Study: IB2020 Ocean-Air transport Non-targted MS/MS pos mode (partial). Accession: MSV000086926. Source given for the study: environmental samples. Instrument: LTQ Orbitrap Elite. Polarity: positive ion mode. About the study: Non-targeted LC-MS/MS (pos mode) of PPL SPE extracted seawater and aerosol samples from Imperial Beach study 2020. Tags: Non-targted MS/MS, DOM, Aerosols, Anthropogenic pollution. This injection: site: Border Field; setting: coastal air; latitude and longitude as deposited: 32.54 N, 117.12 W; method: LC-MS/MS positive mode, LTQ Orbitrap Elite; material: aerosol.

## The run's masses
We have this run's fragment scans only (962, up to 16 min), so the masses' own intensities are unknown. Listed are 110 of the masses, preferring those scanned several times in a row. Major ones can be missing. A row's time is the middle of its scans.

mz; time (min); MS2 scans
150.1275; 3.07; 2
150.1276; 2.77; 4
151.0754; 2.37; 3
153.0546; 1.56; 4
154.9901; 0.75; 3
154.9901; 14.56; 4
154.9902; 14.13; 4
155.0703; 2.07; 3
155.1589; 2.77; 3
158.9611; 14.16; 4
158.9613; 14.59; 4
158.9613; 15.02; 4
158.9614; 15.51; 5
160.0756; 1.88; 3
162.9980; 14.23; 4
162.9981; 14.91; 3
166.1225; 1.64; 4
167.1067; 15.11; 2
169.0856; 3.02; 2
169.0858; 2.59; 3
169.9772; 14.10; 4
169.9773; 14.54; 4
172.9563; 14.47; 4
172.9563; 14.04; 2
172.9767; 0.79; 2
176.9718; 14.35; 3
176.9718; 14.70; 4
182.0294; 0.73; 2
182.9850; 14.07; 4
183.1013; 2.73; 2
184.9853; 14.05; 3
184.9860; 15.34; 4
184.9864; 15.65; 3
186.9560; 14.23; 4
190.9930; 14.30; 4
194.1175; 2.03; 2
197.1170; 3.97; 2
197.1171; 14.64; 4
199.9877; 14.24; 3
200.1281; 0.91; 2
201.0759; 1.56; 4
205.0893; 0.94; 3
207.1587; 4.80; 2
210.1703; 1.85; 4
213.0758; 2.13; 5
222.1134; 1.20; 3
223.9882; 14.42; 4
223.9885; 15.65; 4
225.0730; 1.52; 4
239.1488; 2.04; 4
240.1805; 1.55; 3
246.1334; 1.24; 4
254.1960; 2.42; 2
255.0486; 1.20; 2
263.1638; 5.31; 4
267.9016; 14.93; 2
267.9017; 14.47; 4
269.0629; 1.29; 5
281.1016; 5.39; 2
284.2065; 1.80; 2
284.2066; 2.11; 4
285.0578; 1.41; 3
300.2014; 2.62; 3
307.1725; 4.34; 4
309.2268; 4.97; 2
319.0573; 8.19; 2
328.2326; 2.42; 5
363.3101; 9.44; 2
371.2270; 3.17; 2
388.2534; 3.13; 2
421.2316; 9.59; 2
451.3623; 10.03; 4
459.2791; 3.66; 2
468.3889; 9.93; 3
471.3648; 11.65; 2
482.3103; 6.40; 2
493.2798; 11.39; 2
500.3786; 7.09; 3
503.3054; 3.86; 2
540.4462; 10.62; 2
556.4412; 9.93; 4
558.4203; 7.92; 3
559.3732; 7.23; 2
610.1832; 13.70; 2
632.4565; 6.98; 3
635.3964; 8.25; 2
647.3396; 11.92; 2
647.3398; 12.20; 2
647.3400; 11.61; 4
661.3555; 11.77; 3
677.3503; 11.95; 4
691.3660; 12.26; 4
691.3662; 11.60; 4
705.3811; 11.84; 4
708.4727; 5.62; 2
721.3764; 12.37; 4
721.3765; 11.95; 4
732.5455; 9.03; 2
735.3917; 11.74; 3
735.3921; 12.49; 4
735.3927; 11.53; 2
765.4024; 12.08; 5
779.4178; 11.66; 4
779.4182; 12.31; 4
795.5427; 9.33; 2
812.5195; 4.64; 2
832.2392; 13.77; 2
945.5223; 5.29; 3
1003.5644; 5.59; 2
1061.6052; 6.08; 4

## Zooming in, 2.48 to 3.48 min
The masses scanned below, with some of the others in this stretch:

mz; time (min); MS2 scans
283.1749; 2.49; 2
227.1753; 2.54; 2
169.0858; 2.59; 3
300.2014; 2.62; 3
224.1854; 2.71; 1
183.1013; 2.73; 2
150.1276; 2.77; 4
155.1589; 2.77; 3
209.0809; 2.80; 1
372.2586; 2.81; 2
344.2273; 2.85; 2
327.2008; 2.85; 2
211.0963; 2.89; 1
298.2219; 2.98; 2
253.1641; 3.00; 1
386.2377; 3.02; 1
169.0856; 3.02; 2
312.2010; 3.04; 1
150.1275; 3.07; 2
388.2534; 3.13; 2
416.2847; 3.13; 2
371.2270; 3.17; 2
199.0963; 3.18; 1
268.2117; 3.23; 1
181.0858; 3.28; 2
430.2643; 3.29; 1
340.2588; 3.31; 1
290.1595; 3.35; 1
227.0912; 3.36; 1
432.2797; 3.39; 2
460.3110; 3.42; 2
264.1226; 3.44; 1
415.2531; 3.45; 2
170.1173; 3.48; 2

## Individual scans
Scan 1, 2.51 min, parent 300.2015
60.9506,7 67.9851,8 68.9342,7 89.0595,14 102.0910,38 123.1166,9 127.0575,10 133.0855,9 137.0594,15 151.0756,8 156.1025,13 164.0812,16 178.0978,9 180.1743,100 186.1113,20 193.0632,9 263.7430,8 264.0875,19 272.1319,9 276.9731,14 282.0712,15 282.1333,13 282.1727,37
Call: Ion formula probably C12H30NO7+. A better scan would help confirm this.

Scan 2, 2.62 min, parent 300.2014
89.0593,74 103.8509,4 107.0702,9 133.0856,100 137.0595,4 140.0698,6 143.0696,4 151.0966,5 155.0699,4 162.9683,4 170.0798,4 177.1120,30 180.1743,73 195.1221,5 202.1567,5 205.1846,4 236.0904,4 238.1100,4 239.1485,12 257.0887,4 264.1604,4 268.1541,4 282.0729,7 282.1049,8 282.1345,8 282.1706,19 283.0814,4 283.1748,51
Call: [M+NH4]+ of C12H26O7, probably Hexaethylene glycol, OCCOCCOCCOCCOCCOCCO. Likely class: Organooxygen compounds.
Candidates for C12H26O7 [M+NH4]+, with the chance of each: Hexaethylene glycol, OCCOCCOCCOCCOCCOCCO: 89%; other: 11%
Assigned peaks: 89.0593 C4H9O2+ (*CCOCCO); 107.0702 C4H11O3+ (*OCCOCCO); 133.0856 C6H13O3+ (*CCOCCOCCO); 137.0595 C8H9O2+; 151.0966 C6H15O4+ (*OCCOCCOCCO); 155.0699 C8H11O3+; 195.1221 C8H19O5+ (*OCCOCCOCCOCCO); 239.1485 C10H23O6+ (*OCCOCCOCCOCCOCCO); 283.1748 C12H27O7+ (NH3 lost)

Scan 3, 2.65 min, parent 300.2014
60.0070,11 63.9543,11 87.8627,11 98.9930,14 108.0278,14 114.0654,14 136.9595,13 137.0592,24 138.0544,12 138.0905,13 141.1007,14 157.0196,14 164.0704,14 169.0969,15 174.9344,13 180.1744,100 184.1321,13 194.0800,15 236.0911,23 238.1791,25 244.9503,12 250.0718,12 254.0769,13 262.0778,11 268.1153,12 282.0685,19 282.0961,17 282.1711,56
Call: Ion formula probably C12H30NO7+. A better scan would help confirm this.

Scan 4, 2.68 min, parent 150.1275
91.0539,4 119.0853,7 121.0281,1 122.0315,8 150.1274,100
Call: Composition C10H16N+; not identified further. Likely class: Benzene and substituted derivatives.
Assigned peaks: 91.0539 C7H7+ (C3H9N lost); 119.0853 C9H11+ (CH5N lost); 150.1274 C10H16N+ (precursor)

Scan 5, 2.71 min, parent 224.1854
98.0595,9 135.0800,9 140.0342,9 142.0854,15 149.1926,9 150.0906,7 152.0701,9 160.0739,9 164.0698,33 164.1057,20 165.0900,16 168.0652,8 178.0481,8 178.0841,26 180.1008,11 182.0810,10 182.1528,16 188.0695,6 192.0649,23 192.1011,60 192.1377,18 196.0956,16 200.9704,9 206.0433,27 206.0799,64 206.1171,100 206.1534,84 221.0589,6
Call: No confident formula. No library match.

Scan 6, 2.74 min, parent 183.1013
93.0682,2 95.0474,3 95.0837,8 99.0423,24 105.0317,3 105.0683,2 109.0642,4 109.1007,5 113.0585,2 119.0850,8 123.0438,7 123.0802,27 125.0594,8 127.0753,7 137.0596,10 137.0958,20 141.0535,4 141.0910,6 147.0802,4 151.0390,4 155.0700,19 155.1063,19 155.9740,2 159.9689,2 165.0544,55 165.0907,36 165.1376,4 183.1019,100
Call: Composition C10H15O3+; not identified further.
Assigned peaks: 109.0642 C7H9O+ (C3H6O2 lost); 109.1007 C8H13+ (C2H2O3 lost); 119.0850 C9H11+ (CH2O2 + H2O lost); 123.0438 C7H7O2+ (C3H8O lost); 123.0802 C8H11O+ (C2H4O2 lost); 125.0594 C7H9O2+ (C3H6O lost); 127.0753 C7H11O2+ (C3H4O lost); 137.0596 C8H9O2+ (C2H6O lost); 137.0958 C9H13O+ (CH2O2 lost); 141.0535 C7H9O3+ (C3H6 lost); 141.0910 C8H13O2+ (C2H2O lost); 147.0802 C10H11O+ (2 H2O lost); 155.0700 C8H11O3+ (C2H4 lost); 155.1063 C9H15O2+ (CO lost); 165.0907 C10H13O2+ (H2O lost); 183.1019 C10H15O3+ (precursor)

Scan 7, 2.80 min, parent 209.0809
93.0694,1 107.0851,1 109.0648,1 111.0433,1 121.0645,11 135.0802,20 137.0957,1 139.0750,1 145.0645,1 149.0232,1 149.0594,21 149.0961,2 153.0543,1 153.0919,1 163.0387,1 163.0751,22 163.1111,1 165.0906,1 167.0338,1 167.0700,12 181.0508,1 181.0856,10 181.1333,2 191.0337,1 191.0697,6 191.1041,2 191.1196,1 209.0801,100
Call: Composition C11H13O4+; not identified further.
Assigned peaks: 93.0694 C7H9+ (C4H4O4 lost); 107.0851 C8H11+ (C3H2O4 lost); 109.0648 C7H9O+ (C4H4O3 lost); 111.0433 C6H7O2+ (C5H6O2 lost); 121.0645 C8H9O+ (C3H4O3 lost); 135.0802 C9H11O+ (C2H2O3 lost); 139.0750 C8H11O2+ (C3H2O2 lost); 149.0232 C8H5O3+ (C3H8O lost); 149.0594 C9H9O2+ (C2H4O2 lost); 163.0387 C9H7O3+ (C2H6O lost); 163.0751 C10H11O2+ (CH2O2 lost); 167.0700 C9H11O3+ (C2H2O lost); 181.0856 C10H13O3+ (CO lost); 191.0697 C11H11O3+ (H2O lost); 209.0801 C11H13O4+ (precursor)

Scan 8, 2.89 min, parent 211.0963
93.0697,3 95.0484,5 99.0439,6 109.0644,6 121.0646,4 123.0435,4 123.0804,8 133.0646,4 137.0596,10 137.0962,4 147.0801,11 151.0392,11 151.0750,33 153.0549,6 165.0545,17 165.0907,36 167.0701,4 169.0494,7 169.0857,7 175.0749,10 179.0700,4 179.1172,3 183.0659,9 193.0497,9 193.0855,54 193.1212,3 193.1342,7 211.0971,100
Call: C11H15O4+; most likely C11H14O4 as [M+H]+. No structure assigned.
Assigned peaks: 93.0697 C7H9+ (C4H6O4 lost); 95.0484 C6H7O+ (C5H8O3 lost); 99.0439 C5H7O2+ (C6H8O2 lost); 109.0644 C7H9O+ (C4H6O3 lost); 121.0646 C8H9O+ (C3H6O3 lost); 123.0435 C7H7O2+ (C4H8O2 lost); 123.0804 C8H11O+ (C3H4O3 lost); 133.0646 C9H9O+ (C2H6O3 lost); 137.0596 C8H9O2+ (C3H6O2 lost); 137.0962 C9H13O+ (C2H2O3 lost); 147.0801 C10H11O+ (CH2O2 + H2O lost); 151.0392 C8H7O3+ (C3H8O lost); 151.0750 C9H11O2+ (C2H4O2 lost); 153.0549 C8H9O3+ (C3H6O lost); 165.0545 C9H9O3+ (C2H6O lost); 165.0907 C10H13O2+ (CH2O2 lost); 167.0701 C9H11O3+ (C2H4O lost); 169.0494 C8H9O4+ (C3H6 lost); 169.0857 C9H13O3+ (C2H2O lost); 175.0749 C11H11O2+ (2 H2O lost); 179.0700 C10H11O3+ (CH4O lost); 193.0855 C11H13O3+ (H2O lost); 211.0971 C11H15O4+ (precursor)

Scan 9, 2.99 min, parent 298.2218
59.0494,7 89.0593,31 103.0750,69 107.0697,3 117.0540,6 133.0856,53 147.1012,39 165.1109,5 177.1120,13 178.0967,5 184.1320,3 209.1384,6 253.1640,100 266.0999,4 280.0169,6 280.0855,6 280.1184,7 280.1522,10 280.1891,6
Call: C13H32NO6+; most likely C13H28O6 as [M+NH4]+. No structure assigned. Likely class: Organooxygen compounds.
Assigned peaks: 59.0494 C3H7O+; 89.0593 C4H9O2+; 103.0750 C5H11O2+; 117.0540 C5H9O3+; 133.0856 C6H13O3+; 147.1012 C7H15O3+; 165.1109 C7H17O4+ (C6H15NO2 lost); 209.1384 C9H21O5+ (C4H11NO lost); 253.1640 C11H25O6+ (C2H7N lost)

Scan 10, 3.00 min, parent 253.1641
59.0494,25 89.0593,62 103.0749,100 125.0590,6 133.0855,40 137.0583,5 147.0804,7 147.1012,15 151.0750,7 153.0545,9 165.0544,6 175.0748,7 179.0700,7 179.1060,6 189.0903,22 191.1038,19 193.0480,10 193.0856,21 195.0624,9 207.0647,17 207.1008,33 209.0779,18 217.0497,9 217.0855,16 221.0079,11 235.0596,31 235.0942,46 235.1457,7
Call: [M+H]+ of C11H24O6, probably 2,5,8,11,14-Pentaoxahexadecan-16-ol, COCCOCCOCCOCCOCCO. Likely class: Organooxygen compounds. A better scan would help confirm this.
Candidates for C11H24O6 [M+H]+, with the chance of each: 2,5,8,11,14-Pentaoxahexadecan-16-ol, COCCOCCOCCOCCOCCO: 86%; other: 14%
Assigned peaks: 59.0494 C3H7O+ (C8H18O5 lost); 89.0593 C4H9O2+ (C7H16O4 lost); 103.0749 C5H11O2+ (*CCOCCOC); 125.0590 C7H9O2+; 133.0855 C6H13O3+ (C5H12O3 lost); 147.1012 C7H15O3+ (*CCOCCOCCOC); 151.0750 C9H11O2+

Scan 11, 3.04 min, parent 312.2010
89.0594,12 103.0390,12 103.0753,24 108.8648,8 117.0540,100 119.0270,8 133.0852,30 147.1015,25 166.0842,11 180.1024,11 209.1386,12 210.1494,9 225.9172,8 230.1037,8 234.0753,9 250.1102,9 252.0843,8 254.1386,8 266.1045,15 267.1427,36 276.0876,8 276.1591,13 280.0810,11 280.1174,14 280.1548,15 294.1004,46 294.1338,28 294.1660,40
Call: C13H30NO7+; most likely C13H26O7 as [M+NH4]+. No structure assigned. A better scan would help confirm this.
Candidates for C13H26O7 [M+NH4]+, with the chance of each: CCOCCOCCOCCOCCOCC(=O)OC: 11%; CCOC(=O)CCOCCOCCOCCOCCO: 7%; other: 82%
Assigned peaks: 89.0594 C4H9O2+; 103.0390 C4H7O3+; 103.0753 C5H11O2+; 117.0540 C5H9O3+; 133.0852 C6H13O3+ (C7H17NO4 lost); 147.1015 C7H15O3+ (C6H15NO4 lost); 180.1024 C10H14NO2+; 209.1386 C9H21O5+ (C4H9NO2 lost); 210.1494 C12H20NO2+; 267.1427 C11H23O7+ (C2H7N lost)

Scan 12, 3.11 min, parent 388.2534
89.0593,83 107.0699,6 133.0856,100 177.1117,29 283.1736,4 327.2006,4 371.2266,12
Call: [M+NH4]+ of C16H34O9, probably Octaethylene glycol, OCCOCCOCCOCCOCCOCCOCCOCCO. Likely class: Organooxygen compounds.
Candidates for C16H34O9 [M+NH4]+, with the chance of each: Octaethylene glycol, OCCOCCOCCOCCOCCOCCOCCOCCO: 90%; other: 10%
Assigned peaks: 89.0593 C4H9O2+ (*CCOCCO); 107.0699 C4H11O3+ (*OCCOCCO); 133.0856 C6H13O3+ (*CCOCCOCCO); 177.1117 C8H17O4+ (*CCOCCOCCOCCO); 371.2266 C16H35O9+ (NH3 lost)

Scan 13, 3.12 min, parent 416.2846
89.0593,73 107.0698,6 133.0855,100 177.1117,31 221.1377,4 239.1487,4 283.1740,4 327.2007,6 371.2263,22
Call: C18H42NO9+; most likely C18H38O9 as [M+NH4]+. No structure assigned. Likely class: Organooxygen compounds.
Candidates for C18H38O9 [M+NH4]+, with the chance of each: 3,6,9,12,15,18,21,24-octaoxahexacosan-1-ol, CCOCCOCCOCCOCCOCCOCCOCCOCCO: 41%; other: 59%
Assigned peaks: 89.0593 C4H9O2+; 107.0698 C4H11O3+; 133.0855 C6H13O3+; 177.1117 C8H17O4+; 221.1377 C10H21O5+; 283.1740 C12H27O7+ (C6H15NO2 lost); 327.2007 C14H31O8+ (C4H11NO lost); 371.2263 C16H35O9+ (C2H7N lost)

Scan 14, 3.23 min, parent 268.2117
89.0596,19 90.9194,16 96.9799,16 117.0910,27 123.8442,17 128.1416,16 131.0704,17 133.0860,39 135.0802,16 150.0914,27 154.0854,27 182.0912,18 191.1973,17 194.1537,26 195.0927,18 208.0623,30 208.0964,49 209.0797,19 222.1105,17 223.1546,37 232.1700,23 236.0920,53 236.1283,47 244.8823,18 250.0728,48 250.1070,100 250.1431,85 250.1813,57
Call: Ion formula probably C12H30NO5+. A better scan would help confirm this.

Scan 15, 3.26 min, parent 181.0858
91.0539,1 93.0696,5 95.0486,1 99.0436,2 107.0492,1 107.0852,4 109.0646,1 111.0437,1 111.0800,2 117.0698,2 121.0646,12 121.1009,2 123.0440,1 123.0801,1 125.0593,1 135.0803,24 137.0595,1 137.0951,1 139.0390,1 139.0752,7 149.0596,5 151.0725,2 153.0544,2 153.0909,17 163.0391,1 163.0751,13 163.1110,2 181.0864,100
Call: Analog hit: 3,4-dihydroxyphenylglycol | OCC(O)c1ccc(O)c(O)c1 | [M+H-H2O]+ | delta +28.0313 | +C2H4. 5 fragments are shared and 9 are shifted. That gives C10H13O3+. The scaffold is a hypothesis.
Assigned peaks: 93.0696 C7H9+ (C3H4O3 lost); 95.0486 C6H7O+ (C4H6O2 lost); 107.0492 C7H7O+ (C3H6O2 lost); 107.0852 C8H11+ (C2H2O3 lost); 111.0437 C6H7O2+ (C4H6O lost); 111.0800 C7H11O+ (C3H2O2 lost); 121.0646 C8H9O+ (C2H4O2 lost); 123.0440 C7H7O2+ (C3H6O lost); 123.0801 C8H11O+ (C2H2O2 lost); 125.0593 C7H9O2+ (C3H4O lost); 135.0803 C9H11O+ (CH2O2 lost); 137.0595 C8H9O2+ (C2H4O lost); 139.0390 C7H7O3+ (C3H6 lost); 139.0752 C8H11O2+ (C2H2O lost); 153.0544 C8H9O3+ (C2H4 lost); 153.0909 C9H13O2+ (CO lost); 163.0751 C10H11O2+ (H2O lost); 181.0864 C10H13O3+ (precursor)

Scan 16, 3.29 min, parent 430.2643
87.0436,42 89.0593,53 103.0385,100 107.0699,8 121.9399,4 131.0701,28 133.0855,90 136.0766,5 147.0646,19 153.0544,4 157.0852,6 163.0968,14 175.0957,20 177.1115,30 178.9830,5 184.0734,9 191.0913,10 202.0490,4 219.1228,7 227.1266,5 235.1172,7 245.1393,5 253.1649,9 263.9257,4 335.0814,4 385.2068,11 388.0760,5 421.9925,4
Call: Tentatively CCOC(=O)COCCOCCOCCOCCOCCOCCOCCO (C18H36O10, [M+NH4]+). Likely class: Carboxylic acids and derivatives.
Candidates for C18H36O10 [M+NH4]+, with the chance of each: CCOC(=O)COCCOCCOCCOCCOCCOCCOCCO: 68%; COC(=O)CCOCCOCCOCCOCCOCCOCCOCCO: 5%; other: 27%
Assigned peaks: 87.0436 C4H7O2+; 89.0593 C4H9O2+; 103.0385 C4H7O3+; 107.0699 C4H11O3+; 131.0701 C6H11O3+; 133.0855 C6H13O3+; 147.0646 C6H11O4+; 153.0544 C8H9O3+; 157.0852 C8H13O3+; 163.0968 C7H15O4+; 175.0957 C8H15O4+; 177.1115 C8H17O4+; 191.0913 C8H15O5+; 219.1228 C10H19O5+; 227.1266 C12H19O4+; 235.1172 C10H19O6+; 253.1649 C11H25O6+ (C7H15NO4 lost); 385.2068 C16H33O10+ (C2H7N lost)

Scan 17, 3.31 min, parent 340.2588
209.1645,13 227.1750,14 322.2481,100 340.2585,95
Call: [M+H]+ of C18H33N3O3, probably O=C1CCCCCNC(=O)CCCCCNC(=O)CCCCCN1. Likely class: Lactams.
Candidates for C18H33N3O3 [M+H]+, with the chance of each: O=C1CCCCCNC(=O)CCCCCNC(=O)CCCCCN1: 75%; other: 25%
Assigned peaks: 209.1645 C12H21N2O+ (C6H13NO2 lost); 227.1750 C12H23N2O2+ (C6H11NO lost); 322.2481 C18H32N3O2+ (H2O lost); 340.2585 C18H34N3O3+ (precursor)

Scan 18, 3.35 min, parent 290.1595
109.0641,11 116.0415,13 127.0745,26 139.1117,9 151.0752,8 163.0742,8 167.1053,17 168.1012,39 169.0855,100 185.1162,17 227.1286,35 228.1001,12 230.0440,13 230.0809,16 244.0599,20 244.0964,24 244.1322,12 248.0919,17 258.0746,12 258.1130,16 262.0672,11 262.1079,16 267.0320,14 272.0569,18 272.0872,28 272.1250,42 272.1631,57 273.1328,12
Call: Composition C13H24NO6+; not identified further. A better scan would help confirm this.

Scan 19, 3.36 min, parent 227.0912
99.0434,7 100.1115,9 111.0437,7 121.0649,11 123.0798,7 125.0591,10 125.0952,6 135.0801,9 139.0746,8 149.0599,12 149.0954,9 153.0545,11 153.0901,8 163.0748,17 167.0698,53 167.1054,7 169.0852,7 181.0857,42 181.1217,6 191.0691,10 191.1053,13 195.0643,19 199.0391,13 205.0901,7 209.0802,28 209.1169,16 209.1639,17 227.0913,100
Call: C11H15O5+; most likely C11H14O5 as [M+H]+. No structure assigned.
Assigned peaks: 99.0434 C5H7O2+ (C6H8O3 lost); 111.0437 C6H7O2+ (C5H8O3 lost); 121.0649 C8H9O+ (C3H6O4 lost); 123.0798 C8H11O+ (C3H4O4 lost); 125.0591 C7H9O2+ (C4H6O3 lost); 125.0952 C8H13O+ (C3H2O4 lost); 135.0801 C9H11O+ (C2H4O4 lost); 139.0746 C8H11O2+ (C3H4O3 lost); 149.0599 C9H9O2+ (C2H6O3 lost); 149.0954 C10H13O+ (CH2O4 lost); 153.0545 C8H9O3+ (C3H6O2 lost); 153.0901 C9H13O2+ (C2H2O3 lost); 163.0748 C10H11O2+ (CH2O2 + H2O lost); 167.0698 C9H11O3+ (C2H4O2 lost); 169.0852 C9H13O3+ (C2H2O2 lost); 181.0857 C10H13O3+ (CH2O2 lost); 191.0691 C11H11O3+ (2 H2O lost); 195.0643 C10H11O4+ (CH4O lost); 209.0802 C11H13O4+ (H2O lost); 227.0913 C11H15O5+ (precursor)

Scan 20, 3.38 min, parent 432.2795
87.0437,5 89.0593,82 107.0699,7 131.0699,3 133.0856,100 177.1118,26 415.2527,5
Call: [M+NH4]+ of C18H38O10, probably Nonaethylene glycol, OCCOCCOCCOCCOCCOCCOCCOCCOCCO. Likely class: Organooxygen compounds.
Candidates for C18H38O10 [M+NH4]+, with the chance of each: Nonaethylene glycol, OCCOCCOCCOCCOCCOCCOCCOCCOCCO: 88%; other: 12%
Assigned peaks: 87.0437 C4H7O2+; 89.0593 C4H9O2+ (*CCOCCO); 107.0699 C4H11O3+ (*OCCOCCO); 133.0856 C6H13O3+ (*CCOCCOCCO); 177.1118 C8H17O4+ (*CCOCCOCCOCCO); 415.2527 C18H39O10+ (NH3 lost)

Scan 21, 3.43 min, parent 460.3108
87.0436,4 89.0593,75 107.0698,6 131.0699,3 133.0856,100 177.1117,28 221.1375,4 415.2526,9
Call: Tentatively PEG-10EO, CCOCCOCCOCCOCCOCCOCCOCCOCCOCCO (C20H42O10, [M+NH4]+). Likely class: Organooxygen compounds.
Candidates for C20H42O10 [M+NH4]+, with the chance of each: PEG-10EO, CCOCCOCCOCCOCCOCCOCCOCCOCCOCCO: 55%; other: 45%
Assigned peaks: 87.0436 C4H7O2+; 89.0593 C4H9O2+; 107.0698 C4H11O3+; 133.0856 C6H13O3+; 177.1117 C8H17O4+; 221.1375 C10H21O5+; 415.2526 C18H39O10+ (C2H7N lost)

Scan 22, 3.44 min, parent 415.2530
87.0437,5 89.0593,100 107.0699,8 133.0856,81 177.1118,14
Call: Comes out with scan 20, and the two masses fit one molecule, C18H38O10, as [M+NH4]+ there and [M+H]+ here. Nonaethylene glycol, OCCOCCOCCOCCOCCOCCOCCOCCOCCO or a close isomer (C18H38O10, [M+H]+). Likely class: Organooxygen compounds.
Candidates for C18H38O10 [M+H]+, with the chance of each: Nonaethylene glycol, OCCOCCOCCOCCOCCOCCOCCOCCOCCO: 46%; other: 54%
Assigned peaks: 87.0437 C4H7O2+; 89.0593 C4H9O2+; 107.0699 C4H11O3+; 133.0856 C6H13O3+; 177.1118 C8H17O4+

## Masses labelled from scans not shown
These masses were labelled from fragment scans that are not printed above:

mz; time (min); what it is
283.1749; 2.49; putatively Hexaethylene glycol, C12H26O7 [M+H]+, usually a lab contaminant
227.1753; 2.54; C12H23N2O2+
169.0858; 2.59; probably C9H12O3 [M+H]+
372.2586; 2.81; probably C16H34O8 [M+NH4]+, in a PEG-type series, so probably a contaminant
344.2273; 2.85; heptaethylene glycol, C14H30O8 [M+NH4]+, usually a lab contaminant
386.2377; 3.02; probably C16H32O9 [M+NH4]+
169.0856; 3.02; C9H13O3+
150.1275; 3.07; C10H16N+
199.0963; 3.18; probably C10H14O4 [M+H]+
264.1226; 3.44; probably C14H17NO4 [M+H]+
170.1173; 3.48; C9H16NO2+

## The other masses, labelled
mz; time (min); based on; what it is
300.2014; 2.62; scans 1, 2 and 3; likely Hexaethylene glycol, C12H26O7 [M+NH4]+, usually a lab contaminant
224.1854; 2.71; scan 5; no label
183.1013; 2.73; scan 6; C10H15O3+
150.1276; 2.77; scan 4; C10H16N+
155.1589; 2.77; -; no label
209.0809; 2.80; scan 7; C11H13O4+
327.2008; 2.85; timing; probably [M+H]+ of the molecule that gives 344.2273 (heptaethylene glycol), usually a lab contaminant
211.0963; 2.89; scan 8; probably C11H14O4 [M+H]+
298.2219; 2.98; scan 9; probably C13H28O6 [M+NH4]+
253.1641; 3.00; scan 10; likely 2,5,8,11,14-Pentaoxahexadecan-16-ol, C11H24O6 [M+H]+, usually a lab contaminant
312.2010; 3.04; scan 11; probably C13H26O7 [M+NH4]+
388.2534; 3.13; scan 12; likely Octaethylene glycol, C16H34O9 [M+NH4]+, usually a lab contaminant
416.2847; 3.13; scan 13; probably C18H38O9 [M+NH4]+, in a PEG-type series, so probably a contaminant
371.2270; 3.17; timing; probably [M+H]+ of the molecule that gives 388.2534 (likely Octaethylene glycol), usually a lab contaminant
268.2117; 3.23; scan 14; tentatively C12H30NO5+
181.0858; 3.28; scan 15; C10H13O3+
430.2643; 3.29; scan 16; tentatively CCOC(=O)COCCOCCOCCOCCOCCOCCOCCO, C18H36O10 [M+NH4]+, usually a lab contaminant
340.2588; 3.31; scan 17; likely O=C1CCCCCNC(=O)CCCCCNC(=O)CCCCCN1, C18H33N3O3 [M+H]+, usually a lab contaminant
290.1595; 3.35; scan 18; probably C13H24NO6+
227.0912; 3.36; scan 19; probably C11H14O5 [M+H]+
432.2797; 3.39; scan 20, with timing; probably [M+NH4]+ of the molecule that gives 415.2531 (Nonaethylene glycol or an isomer), usually a lab contaminant
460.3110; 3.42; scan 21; tentatively PEG-10EO, C20H42O10 [M+NH4]+, usually a lab contaminant
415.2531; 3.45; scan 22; Nonaethylene glycol or an isomer, C18H38O10 [M+H]+, usually a lab contaminant

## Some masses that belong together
- At 2.85 min, 2 masses probably come from one molecule, heptaethylene glycol (C14H30O8), usually a lab contaminant: 344.2273 [M+NH4]+ and 327.2008 [M+H]+.
- At 3.13 min, 2 masses probably come from one molecule, likely Octaethylene glycol (C16H34O9), usually a lab contaminant: 388.2534 [M+NH4]+ and 371.2270 [M+H]+.
- At 3.45 min, 2 masses probably come from one molecule, Nonaethylene glycol or an isomer (C18H38O10), usually a lab contaminant: 415.2531 [M+H]+ and 432.2797 [M+NH4]+.